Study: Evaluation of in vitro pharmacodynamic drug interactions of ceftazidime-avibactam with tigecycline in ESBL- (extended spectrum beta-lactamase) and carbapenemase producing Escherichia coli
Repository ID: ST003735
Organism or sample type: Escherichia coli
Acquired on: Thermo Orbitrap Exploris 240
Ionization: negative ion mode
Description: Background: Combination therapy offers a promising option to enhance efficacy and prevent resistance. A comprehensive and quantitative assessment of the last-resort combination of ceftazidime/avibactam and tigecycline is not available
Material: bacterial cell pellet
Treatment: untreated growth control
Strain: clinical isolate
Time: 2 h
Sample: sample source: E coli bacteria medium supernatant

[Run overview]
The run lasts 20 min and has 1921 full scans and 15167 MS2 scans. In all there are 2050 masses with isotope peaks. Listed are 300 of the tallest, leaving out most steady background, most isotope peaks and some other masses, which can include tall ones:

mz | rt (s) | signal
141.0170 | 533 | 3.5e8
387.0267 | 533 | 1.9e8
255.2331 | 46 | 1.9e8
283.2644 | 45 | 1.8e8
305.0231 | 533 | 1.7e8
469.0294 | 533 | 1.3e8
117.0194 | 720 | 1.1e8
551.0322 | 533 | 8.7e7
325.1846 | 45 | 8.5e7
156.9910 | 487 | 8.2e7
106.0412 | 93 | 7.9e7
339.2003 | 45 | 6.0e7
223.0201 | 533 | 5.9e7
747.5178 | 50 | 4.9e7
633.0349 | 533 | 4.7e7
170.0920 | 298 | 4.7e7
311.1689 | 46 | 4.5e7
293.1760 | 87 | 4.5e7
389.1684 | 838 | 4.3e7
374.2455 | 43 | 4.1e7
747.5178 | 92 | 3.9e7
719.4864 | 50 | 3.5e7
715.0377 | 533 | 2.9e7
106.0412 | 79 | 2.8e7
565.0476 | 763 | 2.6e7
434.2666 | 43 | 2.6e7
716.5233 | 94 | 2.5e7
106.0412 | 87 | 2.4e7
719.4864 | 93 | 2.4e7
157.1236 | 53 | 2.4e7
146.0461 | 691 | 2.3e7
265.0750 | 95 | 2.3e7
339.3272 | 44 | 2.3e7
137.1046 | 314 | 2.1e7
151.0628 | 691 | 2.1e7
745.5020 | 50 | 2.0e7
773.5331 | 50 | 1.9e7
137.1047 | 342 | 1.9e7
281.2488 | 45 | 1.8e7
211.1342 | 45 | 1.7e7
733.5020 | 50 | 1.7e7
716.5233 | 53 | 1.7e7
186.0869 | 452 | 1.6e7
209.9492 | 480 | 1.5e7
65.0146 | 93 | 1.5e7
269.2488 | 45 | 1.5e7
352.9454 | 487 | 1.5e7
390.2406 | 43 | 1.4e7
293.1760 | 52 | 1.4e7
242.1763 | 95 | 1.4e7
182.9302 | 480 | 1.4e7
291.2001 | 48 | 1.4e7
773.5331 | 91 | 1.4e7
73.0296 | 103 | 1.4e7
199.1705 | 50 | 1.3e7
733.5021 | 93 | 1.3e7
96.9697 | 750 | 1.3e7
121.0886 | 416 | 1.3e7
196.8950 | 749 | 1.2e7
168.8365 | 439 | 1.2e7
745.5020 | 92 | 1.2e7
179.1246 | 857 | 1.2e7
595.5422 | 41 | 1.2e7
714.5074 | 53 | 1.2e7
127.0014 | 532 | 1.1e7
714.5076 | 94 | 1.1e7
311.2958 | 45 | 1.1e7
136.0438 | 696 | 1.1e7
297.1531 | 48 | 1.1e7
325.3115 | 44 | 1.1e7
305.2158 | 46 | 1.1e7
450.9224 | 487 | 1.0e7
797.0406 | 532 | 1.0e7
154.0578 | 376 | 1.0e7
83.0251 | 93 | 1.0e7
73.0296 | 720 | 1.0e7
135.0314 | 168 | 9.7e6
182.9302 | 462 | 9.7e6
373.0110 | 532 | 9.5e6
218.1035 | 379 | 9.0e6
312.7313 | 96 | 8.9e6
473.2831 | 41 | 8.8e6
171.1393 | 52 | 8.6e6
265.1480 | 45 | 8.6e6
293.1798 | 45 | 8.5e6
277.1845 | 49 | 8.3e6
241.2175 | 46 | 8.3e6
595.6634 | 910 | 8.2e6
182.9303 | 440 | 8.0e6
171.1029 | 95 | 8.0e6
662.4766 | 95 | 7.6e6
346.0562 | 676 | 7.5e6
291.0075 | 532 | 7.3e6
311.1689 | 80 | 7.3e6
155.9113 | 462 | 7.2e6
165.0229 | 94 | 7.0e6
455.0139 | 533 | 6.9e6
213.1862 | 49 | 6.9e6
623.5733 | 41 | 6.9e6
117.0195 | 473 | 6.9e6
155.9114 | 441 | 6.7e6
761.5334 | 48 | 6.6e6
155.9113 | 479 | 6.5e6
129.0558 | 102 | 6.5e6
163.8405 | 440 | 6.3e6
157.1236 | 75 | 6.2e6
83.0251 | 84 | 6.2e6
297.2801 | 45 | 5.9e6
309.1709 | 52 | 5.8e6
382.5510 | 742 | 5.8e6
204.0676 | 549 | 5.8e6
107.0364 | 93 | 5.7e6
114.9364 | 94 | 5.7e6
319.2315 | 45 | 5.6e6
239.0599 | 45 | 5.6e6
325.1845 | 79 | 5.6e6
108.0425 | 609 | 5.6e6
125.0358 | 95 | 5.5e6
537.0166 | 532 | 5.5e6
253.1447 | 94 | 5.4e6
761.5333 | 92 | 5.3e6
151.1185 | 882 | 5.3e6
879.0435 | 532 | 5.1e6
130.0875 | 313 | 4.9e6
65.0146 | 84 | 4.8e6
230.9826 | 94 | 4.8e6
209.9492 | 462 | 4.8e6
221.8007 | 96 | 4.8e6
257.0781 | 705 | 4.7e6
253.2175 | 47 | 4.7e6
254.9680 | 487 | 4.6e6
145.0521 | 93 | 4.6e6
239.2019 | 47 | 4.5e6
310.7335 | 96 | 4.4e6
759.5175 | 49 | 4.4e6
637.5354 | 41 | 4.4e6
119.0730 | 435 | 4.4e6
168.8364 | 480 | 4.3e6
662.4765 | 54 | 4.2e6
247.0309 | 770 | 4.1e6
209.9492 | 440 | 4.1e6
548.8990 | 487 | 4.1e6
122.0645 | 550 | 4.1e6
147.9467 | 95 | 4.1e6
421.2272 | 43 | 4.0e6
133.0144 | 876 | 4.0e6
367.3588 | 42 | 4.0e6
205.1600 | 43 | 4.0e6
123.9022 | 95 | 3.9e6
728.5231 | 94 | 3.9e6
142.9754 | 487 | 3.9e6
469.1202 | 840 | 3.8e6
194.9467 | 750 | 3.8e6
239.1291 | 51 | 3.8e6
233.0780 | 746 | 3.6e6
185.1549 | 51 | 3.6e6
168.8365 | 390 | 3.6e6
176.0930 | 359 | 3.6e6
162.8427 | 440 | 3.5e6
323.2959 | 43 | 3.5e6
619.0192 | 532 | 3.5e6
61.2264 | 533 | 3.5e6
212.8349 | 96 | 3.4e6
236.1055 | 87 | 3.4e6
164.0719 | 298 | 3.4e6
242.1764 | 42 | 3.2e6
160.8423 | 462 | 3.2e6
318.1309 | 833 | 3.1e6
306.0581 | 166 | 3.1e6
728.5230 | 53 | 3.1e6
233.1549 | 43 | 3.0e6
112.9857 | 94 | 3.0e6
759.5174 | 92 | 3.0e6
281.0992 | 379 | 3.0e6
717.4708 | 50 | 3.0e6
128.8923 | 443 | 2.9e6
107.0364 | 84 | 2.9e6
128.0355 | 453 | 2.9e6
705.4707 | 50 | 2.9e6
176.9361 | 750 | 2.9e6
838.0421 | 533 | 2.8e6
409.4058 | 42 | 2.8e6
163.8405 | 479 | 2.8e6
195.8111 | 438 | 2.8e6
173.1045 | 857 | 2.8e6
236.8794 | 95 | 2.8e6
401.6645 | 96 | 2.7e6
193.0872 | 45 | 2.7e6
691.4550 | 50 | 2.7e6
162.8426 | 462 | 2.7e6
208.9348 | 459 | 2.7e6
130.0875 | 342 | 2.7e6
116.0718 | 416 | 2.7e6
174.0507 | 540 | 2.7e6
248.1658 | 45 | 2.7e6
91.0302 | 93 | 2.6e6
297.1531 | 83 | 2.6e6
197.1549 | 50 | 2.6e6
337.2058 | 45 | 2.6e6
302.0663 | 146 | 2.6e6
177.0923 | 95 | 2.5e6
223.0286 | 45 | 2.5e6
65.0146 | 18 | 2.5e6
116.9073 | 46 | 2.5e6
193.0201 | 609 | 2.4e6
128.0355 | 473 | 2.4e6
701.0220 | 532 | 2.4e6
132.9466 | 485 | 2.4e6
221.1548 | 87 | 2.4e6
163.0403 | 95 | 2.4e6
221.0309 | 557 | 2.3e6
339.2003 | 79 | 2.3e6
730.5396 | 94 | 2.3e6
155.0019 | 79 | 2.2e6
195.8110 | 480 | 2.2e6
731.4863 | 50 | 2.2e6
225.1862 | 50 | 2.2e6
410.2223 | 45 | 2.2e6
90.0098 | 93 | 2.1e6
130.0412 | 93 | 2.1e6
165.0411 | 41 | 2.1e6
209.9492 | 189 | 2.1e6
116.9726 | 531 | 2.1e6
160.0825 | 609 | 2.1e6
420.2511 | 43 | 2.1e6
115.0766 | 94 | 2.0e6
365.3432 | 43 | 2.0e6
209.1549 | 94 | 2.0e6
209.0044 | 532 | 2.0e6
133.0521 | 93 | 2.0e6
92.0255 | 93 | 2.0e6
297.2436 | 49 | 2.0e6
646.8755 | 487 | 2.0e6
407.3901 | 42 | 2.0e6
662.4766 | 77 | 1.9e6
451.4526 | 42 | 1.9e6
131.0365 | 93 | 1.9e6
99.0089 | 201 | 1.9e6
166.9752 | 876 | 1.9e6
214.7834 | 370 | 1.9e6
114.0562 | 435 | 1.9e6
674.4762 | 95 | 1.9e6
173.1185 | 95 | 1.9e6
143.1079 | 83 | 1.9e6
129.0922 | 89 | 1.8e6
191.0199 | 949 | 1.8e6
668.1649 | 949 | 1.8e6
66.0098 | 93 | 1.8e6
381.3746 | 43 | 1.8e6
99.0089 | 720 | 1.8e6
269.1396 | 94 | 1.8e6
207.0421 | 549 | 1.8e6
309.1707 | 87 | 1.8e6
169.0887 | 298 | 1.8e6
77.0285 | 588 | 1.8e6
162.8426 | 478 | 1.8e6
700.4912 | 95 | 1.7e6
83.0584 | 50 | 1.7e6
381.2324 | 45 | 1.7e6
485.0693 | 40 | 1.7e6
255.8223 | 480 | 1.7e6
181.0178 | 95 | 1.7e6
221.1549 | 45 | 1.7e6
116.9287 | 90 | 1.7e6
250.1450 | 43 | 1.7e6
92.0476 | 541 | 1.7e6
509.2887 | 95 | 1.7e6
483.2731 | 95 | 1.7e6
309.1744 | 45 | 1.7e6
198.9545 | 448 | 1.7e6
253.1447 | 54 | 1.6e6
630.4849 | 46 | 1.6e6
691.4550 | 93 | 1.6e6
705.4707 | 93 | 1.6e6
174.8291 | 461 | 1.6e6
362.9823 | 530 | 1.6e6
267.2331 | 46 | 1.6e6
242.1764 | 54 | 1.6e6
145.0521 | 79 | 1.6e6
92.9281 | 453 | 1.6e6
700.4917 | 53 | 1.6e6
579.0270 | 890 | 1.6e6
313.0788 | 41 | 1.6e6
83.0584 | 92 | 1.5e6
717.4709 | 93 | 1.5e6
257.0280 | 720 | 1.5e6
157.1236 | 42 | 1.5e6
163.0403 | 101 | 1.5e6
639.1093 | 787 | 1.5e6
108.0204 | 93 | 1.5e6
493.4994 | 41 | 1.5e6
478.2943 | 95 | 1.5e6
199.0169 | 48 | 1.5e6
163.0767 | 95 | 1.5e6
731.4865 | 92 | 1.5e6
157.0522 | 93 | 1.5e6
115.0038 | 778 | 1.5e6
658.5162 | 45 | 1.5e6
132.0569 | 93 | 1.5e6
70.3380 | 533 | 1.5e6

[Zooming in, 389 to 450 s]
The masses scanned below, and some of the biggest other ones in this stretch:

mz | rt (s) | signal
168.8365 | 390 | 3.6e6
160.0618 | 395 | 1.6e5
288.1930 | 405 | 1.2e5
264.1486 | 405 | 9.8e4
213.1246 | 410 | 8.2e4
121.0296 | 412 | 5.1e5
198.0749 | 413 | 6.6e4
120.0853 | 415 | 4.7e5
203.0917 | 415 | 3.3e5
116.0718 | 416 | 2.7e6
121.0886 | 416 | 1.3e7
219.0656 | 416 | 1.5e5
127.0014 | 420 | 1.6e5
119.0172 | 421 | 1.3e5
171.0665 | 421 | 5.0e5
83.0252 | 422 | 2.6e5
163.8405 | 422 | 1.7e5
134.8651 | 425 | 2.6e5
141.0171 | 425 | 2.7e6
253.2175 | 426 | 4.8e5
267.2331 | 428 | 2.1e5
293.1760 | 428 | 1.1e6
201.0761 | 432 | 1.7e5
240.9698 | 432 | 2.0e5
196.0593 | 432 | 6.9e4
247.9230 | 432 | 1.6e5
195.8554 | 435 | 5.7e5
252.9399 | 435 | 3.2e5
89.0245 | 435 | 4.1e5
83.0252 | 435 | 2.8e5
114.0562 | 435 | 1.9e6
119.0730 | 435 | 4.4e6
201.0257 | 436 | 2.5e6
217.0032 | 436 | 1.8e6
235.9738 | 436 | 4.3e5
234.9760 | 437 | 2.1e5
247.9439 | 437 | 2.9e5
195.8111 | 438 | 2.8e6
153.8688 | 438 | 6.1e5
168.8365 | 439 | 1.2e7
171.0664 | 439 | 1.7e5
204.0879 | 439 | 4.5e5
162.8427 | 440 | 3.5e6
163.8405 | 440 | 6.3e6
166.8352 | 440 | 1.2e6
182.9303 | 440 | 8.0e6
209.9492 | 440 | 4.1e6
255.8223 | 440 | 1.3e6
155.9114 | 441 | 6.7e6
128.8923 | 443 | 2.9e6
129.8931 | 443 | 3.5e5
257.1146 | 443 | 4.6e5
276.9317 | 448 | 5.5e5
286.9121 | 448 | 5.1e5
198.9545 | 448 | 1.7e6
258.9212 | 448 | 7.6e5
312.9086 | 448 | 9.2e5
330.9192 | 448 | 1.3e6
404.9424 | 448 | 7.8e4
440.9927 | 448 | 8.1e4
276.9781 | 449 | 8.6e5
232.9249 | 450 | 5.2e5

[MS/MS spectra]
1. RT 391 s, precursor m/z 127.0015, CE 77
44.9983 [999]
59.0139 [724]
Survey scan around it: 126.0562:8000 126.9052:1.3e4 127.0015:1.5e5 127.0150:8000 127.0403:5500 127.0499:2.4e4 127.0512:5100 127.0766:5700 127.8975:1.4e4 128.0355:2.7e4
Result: Reads as salt cluster ion (C3H4O4Na-). (p = 0.97)

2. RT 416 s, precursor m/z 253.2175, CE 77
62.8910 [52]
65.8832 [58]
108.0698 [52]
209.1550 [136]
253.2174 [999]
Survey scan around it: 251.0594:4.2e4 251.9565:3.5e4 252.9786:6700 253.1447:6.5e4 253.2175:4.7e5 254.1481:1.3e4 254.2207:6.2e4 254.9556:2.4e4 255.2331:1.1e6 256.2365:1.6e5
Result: Tentatively the lipid FA 16:1 (C16H30O2, [M-H]-).

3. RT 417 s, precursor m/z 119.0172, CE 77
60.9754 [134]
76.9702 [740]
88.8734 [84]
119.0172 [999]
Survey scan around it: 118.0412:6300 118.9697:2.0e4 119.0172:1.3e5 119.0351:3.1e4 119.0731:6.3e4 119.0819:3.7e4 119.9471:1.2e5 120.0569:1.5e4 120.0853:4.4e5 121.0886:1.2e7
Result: Composition C4H7O2S-; not identified further. This scan alone may not settle the call. (p = 0.90) The spectrum may be mixed.
Peak assignments: 60.9754 CHOS- loss of C3H6O | 76.9702 CHO2S- loss of C3H6 | 119.0172 precursor
Possible structures for C4H8O2S [M-H]- (probability): 3-(Methylthio)propionic acid, CSCCC(=O)O: 0.23 | other: 0.77

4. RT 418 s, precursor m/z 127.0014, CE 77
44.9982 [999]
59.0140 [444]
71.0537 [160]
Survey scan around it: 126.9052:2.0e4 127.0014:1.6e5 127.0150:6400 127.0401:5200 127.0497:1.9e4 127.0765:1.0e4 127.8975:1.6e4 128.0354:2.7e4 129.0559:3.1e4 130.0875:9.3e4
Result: Reads as salt cluster ion (C3H4O4Na-). This scan alone may not settle the call. (p = 0.95)

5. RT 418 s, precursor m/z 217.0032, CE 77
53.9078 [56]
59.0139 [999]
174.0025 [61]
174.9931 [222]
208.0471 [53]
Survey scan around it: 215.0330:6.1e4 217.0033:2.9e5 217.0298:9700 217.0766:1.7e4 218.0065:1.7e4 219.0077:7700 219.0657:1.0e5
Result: Ranked ion formulas (unconfirmed): C4H11O6P2-, score 0.25; C5H5N4O4S-, score 0.15. Precursor loses C2H2O to 174.9931.

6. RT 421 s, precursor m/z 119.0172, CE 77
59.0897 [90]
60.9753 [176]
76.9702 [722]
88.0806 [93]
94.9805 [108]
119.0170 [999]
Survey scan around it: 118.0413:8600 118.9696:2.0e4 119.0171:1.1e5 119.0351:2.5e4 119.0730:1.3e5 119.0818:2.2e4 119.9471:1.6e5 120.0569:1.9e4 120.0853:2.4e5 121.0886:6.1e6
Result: Likely inorganic or metal-containing ion. (p = 0.80) The spectrum may be mixed.

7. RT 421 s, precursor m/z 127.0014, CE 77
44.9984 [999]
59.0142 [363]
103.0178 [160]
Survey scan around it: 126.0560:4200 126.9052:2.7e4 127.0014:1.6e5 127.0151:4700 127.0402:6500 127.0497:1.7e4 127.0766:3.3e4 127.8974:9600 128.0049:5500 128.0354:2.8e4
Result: Reads as salt cluster ion (C3H4O4Na-). This scan alone may not settle the call. (p = 0.95)

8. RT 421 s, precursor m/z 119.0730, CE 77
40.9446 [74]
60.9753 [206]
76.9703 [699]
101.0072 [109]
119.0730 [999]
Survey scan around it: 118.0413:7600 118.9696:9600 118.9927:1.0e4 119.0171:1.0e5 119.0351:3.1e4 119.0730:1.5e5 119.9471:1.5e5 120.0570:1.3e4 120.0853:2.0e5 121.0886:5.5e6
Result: Likely inorganic or metal-containing ion. (p = 0.80) The spectrum may be mixed.

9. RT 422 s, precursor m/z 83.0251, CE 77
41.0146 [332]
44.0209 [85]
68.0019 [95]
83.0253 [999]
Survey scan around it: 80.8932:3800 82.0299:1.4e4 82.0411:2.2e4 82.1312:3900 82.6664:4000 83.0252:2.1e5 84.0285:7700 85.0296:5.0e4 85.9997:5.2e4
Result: C3H3N2O-; most likely C3H4N2O as [M-H]-. No structure assigned. (p = 0.97).
Peak assignments: 68.0019 C2N2O-• | 83.0253 precursor
Possible structures for C3H4N2O [M-H]- (probability): N-cyanoacetamide, CC(=O)NC#N: 0.29 | other: 0.71

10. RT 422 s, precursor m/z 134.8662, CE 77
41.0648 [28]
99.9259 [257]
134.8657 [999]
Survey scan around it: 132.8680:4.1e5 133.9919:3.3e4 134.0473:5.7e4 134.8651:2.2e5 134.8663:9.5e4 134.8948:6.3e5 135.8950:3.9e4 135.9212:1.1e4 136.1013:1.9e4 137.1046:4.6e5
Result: Likely inorganic or metal-containing ion. This scan alone may not settle the call. (p = 0.78) The spectrum may be mixed.

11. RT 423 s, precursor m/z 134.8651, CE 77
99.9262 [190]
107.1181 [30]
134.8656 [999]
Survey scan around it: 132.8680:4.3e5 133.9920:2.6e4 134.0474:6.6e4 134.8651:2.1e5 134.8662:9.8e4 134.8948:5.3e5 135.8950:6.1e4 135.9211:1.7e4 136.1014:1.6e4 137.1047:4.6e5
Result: Likely inorganic or metal-containing ion. This scan alone may not settle the call. (p = 0.78) The spectrum may be mixed.

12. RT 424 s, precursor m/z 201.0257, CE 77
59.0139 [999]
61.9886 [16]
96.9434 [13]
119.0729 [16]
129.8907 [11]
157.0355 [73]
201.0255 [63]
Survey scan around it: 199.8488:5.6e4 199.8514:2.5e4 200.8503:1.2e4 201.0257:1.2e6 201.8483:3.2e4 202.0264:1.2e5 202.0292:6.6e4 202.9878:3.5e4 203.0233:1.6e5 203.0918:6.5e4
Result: Ranked ion formulas (unconfirmed): C5H13O4S2-, score 0.19.

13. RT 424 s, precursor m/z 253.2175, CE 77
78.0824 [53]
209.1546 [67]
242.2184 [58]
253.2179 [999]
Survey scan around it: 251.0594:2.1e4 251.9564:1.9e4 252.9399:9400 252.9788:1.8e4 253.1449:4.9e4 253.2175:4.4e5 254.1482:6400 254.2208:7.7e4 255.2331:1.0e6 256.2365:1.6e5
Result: C16H29O2-; most likely C16H30O2 as [M-H]-. No structure assigned.

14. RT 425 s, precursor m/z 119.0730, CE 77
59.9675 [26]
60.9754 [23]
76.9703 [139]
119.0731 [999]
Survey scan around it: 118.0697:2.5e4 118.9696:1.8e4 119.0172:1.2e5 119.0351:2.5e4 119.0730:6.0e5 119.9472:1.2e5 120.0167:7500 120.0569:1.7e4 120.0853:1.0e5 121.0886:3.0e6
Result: Likely inorganic or metal-containing ion. (p = 0.80)

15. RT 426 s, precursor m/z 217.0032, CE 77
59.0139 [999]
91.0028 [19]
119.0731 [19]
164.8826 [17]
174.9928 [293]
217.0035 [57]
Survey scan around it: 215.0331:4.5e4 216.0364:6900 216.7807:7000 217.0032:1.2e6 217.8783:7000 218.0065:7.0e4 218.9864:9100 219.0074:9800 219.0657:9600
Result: Ranked ion formulas (unconfirmed): C4H11O6P2-, score 0.23. Precursor loses C2H2O to 174.9928.

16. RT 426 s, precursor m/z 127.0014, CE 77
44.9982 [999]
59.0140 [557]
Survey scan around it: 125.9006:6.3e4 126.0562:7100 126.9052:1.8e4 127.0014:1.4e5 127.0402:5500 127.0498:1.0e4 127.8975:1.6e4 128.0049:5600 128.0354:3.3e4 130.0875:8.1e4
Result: Reads as salt cluster ion (C3H4O4Na-). (p = 0.97)

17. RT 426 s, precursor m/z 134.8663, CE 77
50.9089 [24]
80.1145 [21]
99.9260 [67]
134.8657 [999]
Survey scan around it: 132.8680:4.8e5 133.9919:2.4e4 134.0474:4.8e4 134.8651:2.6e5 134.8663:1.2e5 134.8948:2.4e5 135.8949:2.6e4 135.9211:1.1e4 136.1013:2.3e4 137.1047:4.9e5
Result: Likely inorganic or metal-containing ion. This scan alone may not settle the call. (p = 0.78) The spectrum may be mixed.

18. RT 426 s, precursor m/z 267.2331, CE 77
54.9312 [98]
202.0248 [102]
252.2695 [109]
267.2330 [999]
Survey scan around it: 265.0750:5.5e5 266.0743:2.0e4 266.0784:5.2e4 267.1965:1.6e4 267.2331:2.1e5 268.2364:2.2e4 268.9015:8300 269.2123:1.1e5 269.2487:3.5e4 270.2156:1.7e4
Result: Best ion formula, uncertain: C17H31O2-.

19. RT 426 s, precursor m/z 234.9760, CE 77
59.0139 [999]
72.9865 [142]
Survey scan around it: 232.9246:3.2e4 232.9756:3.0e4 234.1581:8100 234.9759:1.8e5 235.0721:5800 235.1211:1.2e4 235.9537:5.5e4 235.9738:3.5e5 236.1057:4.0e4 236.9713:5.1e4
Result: Likely inorganic or metal-containing ion. This scan alone may not settle the call. (p = 0.78)

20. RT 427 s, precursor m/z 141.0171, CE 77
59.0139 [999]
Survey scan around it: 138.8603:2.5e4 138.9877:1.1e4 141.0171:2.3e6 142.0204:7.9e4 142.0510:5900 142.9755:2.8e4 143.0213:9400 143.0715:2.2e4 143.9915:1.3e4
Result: Best ion formula, uncertain: C4H6NaO4-. Another ion of the same compound would help confirm this. (p = 0.86).
Peak assignments: 59.0139 C2H3O2- loss of C2H3NaO2

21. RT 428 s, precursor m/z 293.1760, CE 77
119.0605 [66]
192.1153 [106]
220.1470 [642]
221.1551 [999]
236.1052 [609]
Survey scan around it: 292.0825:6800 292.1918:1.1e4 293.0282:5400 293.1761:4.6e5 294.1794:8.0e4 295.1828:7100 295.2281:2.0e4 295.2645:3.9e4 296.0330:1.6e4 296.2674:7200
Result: Level 4: C17H25O4-.
Peak assignments: 192.1153 C12H16O2-• | 220.1470 C14H20O2-• | 221.1551 C14H21O2- loss of C3H4O2 | 236.1052 C13H16O4-•

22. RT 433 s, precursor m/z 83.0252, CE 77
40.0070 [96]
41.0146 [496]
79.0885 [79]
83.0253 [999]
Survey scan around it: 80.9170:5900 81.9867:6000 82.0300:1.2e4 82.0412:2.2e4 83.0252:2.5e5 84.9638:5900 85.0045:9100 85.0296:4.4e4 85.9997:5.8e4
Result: Composition C3H3N2O-; not identified further. (p = 1.00)

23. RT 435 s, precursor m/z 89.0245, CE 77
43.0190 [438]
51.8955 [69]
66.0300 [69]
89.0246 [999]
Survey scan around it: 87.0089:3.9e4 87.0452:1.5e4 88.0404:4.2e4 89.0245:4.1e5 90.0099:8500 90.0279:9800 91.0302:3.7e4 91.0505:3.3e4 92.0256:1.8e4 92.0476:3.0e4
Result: Composition C3H5O3-; not identified further. (p = 1.00).
Peak assignments: 43.0190 C2H3O- loss of CH2O2 | 89.0246 precursor

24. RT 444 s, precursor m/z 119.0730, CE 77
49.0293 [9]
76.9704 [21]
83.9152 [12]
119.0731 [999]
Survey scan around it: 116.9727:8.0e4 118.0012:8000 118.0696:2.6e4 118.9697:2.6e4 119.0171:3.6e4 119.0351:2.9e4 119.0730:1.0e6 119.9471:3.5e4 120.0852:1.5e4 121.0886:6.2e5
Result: Likely inorganic or metal-containing ion. This scan alone may not settle the call. (p = 0.78)

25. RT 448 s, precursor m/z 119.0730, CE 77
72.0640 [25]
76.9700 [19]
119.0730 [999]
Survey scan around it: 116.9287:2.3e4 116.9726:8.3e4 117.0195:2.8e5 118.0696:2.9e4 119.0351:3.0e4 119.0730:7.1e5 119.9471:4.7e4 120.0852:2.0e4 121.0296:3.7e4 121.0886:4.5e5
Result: Likely inorganic or metal-containing ion. This scan alone may not settle the call. (p = 0.78)

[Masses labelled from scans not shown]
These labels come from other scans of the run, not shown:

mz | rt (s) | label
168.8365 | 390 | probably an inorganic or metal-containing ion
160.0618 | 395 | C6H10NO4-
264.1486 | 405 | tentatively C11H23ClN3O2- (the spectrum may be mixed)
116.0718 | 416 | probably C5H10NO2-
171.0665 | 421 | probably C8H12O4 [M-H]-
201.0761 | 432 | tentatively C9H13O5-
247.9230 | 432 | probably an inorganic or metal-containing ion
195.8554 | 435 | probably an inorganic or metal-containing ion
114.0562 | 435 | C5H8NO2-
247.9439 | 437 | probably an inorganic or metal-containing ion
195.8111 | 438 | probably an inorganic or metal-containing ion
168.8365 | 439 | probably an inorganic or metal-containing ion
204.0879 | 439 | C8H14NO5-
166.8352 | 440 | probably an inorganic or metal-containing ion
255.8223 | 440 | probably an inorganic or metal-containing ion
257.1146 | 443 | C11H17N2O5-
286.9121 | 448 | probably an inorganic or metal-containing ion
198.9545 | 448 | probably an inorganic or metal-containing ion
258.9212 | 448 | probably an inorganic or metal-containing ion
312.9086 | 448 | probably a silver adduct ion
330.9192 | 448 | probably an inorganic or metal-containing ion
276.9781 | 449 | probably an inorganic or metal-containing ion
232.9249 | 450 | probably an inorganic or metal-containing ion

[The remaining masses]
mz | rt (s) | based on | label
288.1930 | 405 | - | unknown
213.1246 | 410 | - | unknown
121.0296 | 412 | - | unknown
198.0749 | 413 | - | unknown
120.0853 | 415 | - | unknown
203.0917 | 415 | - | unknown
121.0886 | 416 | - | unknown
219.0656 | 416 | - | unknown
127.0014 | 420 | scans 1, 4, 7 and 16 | probably a salt cluster ion
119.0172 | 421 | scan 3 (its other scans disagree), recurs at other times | probably C4H7O2S- (the spectrum may be mixed) (perhaps background, or a peak's tail)
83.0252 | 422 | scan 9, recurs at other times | probably C3H4N2O [M-H]- (perhaps background, or a peak's tail)
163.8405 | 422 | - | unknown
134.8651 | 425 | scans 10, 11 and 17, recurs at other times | probably an inorganic or metal-containing ion (perhaps background, or a peak's tail)
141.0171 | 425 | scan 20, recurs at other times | tentatively C4H6NaO4- (perhaps background, or a peak's tail)
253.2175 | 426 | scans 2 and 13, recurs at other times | tentatively FA 16:1, C16H30O2 [M-H]- (perhaps background, or a peak's tail)
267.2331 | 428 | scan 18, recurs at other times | tentatively C17H31O2- (perhaps background, or a peak's tail)
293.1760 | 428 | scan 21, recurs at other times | C17H25O4- (perhaps background, or a peak's tail)
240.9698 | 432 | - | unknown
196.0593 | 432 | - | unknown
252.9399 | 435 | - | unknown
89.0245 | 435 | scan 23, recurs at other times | C3H5O3- (perhaps background, or a peak's tail)
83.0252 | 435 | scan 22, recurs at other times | C3H3N2O- (perhaps background, or a peak's tail)
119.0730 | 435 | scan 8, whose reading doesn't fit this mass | unknown
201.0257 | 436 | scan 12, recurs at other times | unknown (perhaps background, or a peak's tail)
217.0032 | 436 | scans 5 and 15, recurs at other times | unknown (perhaps background, or a peak's tail)
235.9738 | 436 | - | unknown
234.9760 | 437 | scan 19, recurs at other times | probably an inorganic or metal-containing ion (perhaps background, or a peak's tail)
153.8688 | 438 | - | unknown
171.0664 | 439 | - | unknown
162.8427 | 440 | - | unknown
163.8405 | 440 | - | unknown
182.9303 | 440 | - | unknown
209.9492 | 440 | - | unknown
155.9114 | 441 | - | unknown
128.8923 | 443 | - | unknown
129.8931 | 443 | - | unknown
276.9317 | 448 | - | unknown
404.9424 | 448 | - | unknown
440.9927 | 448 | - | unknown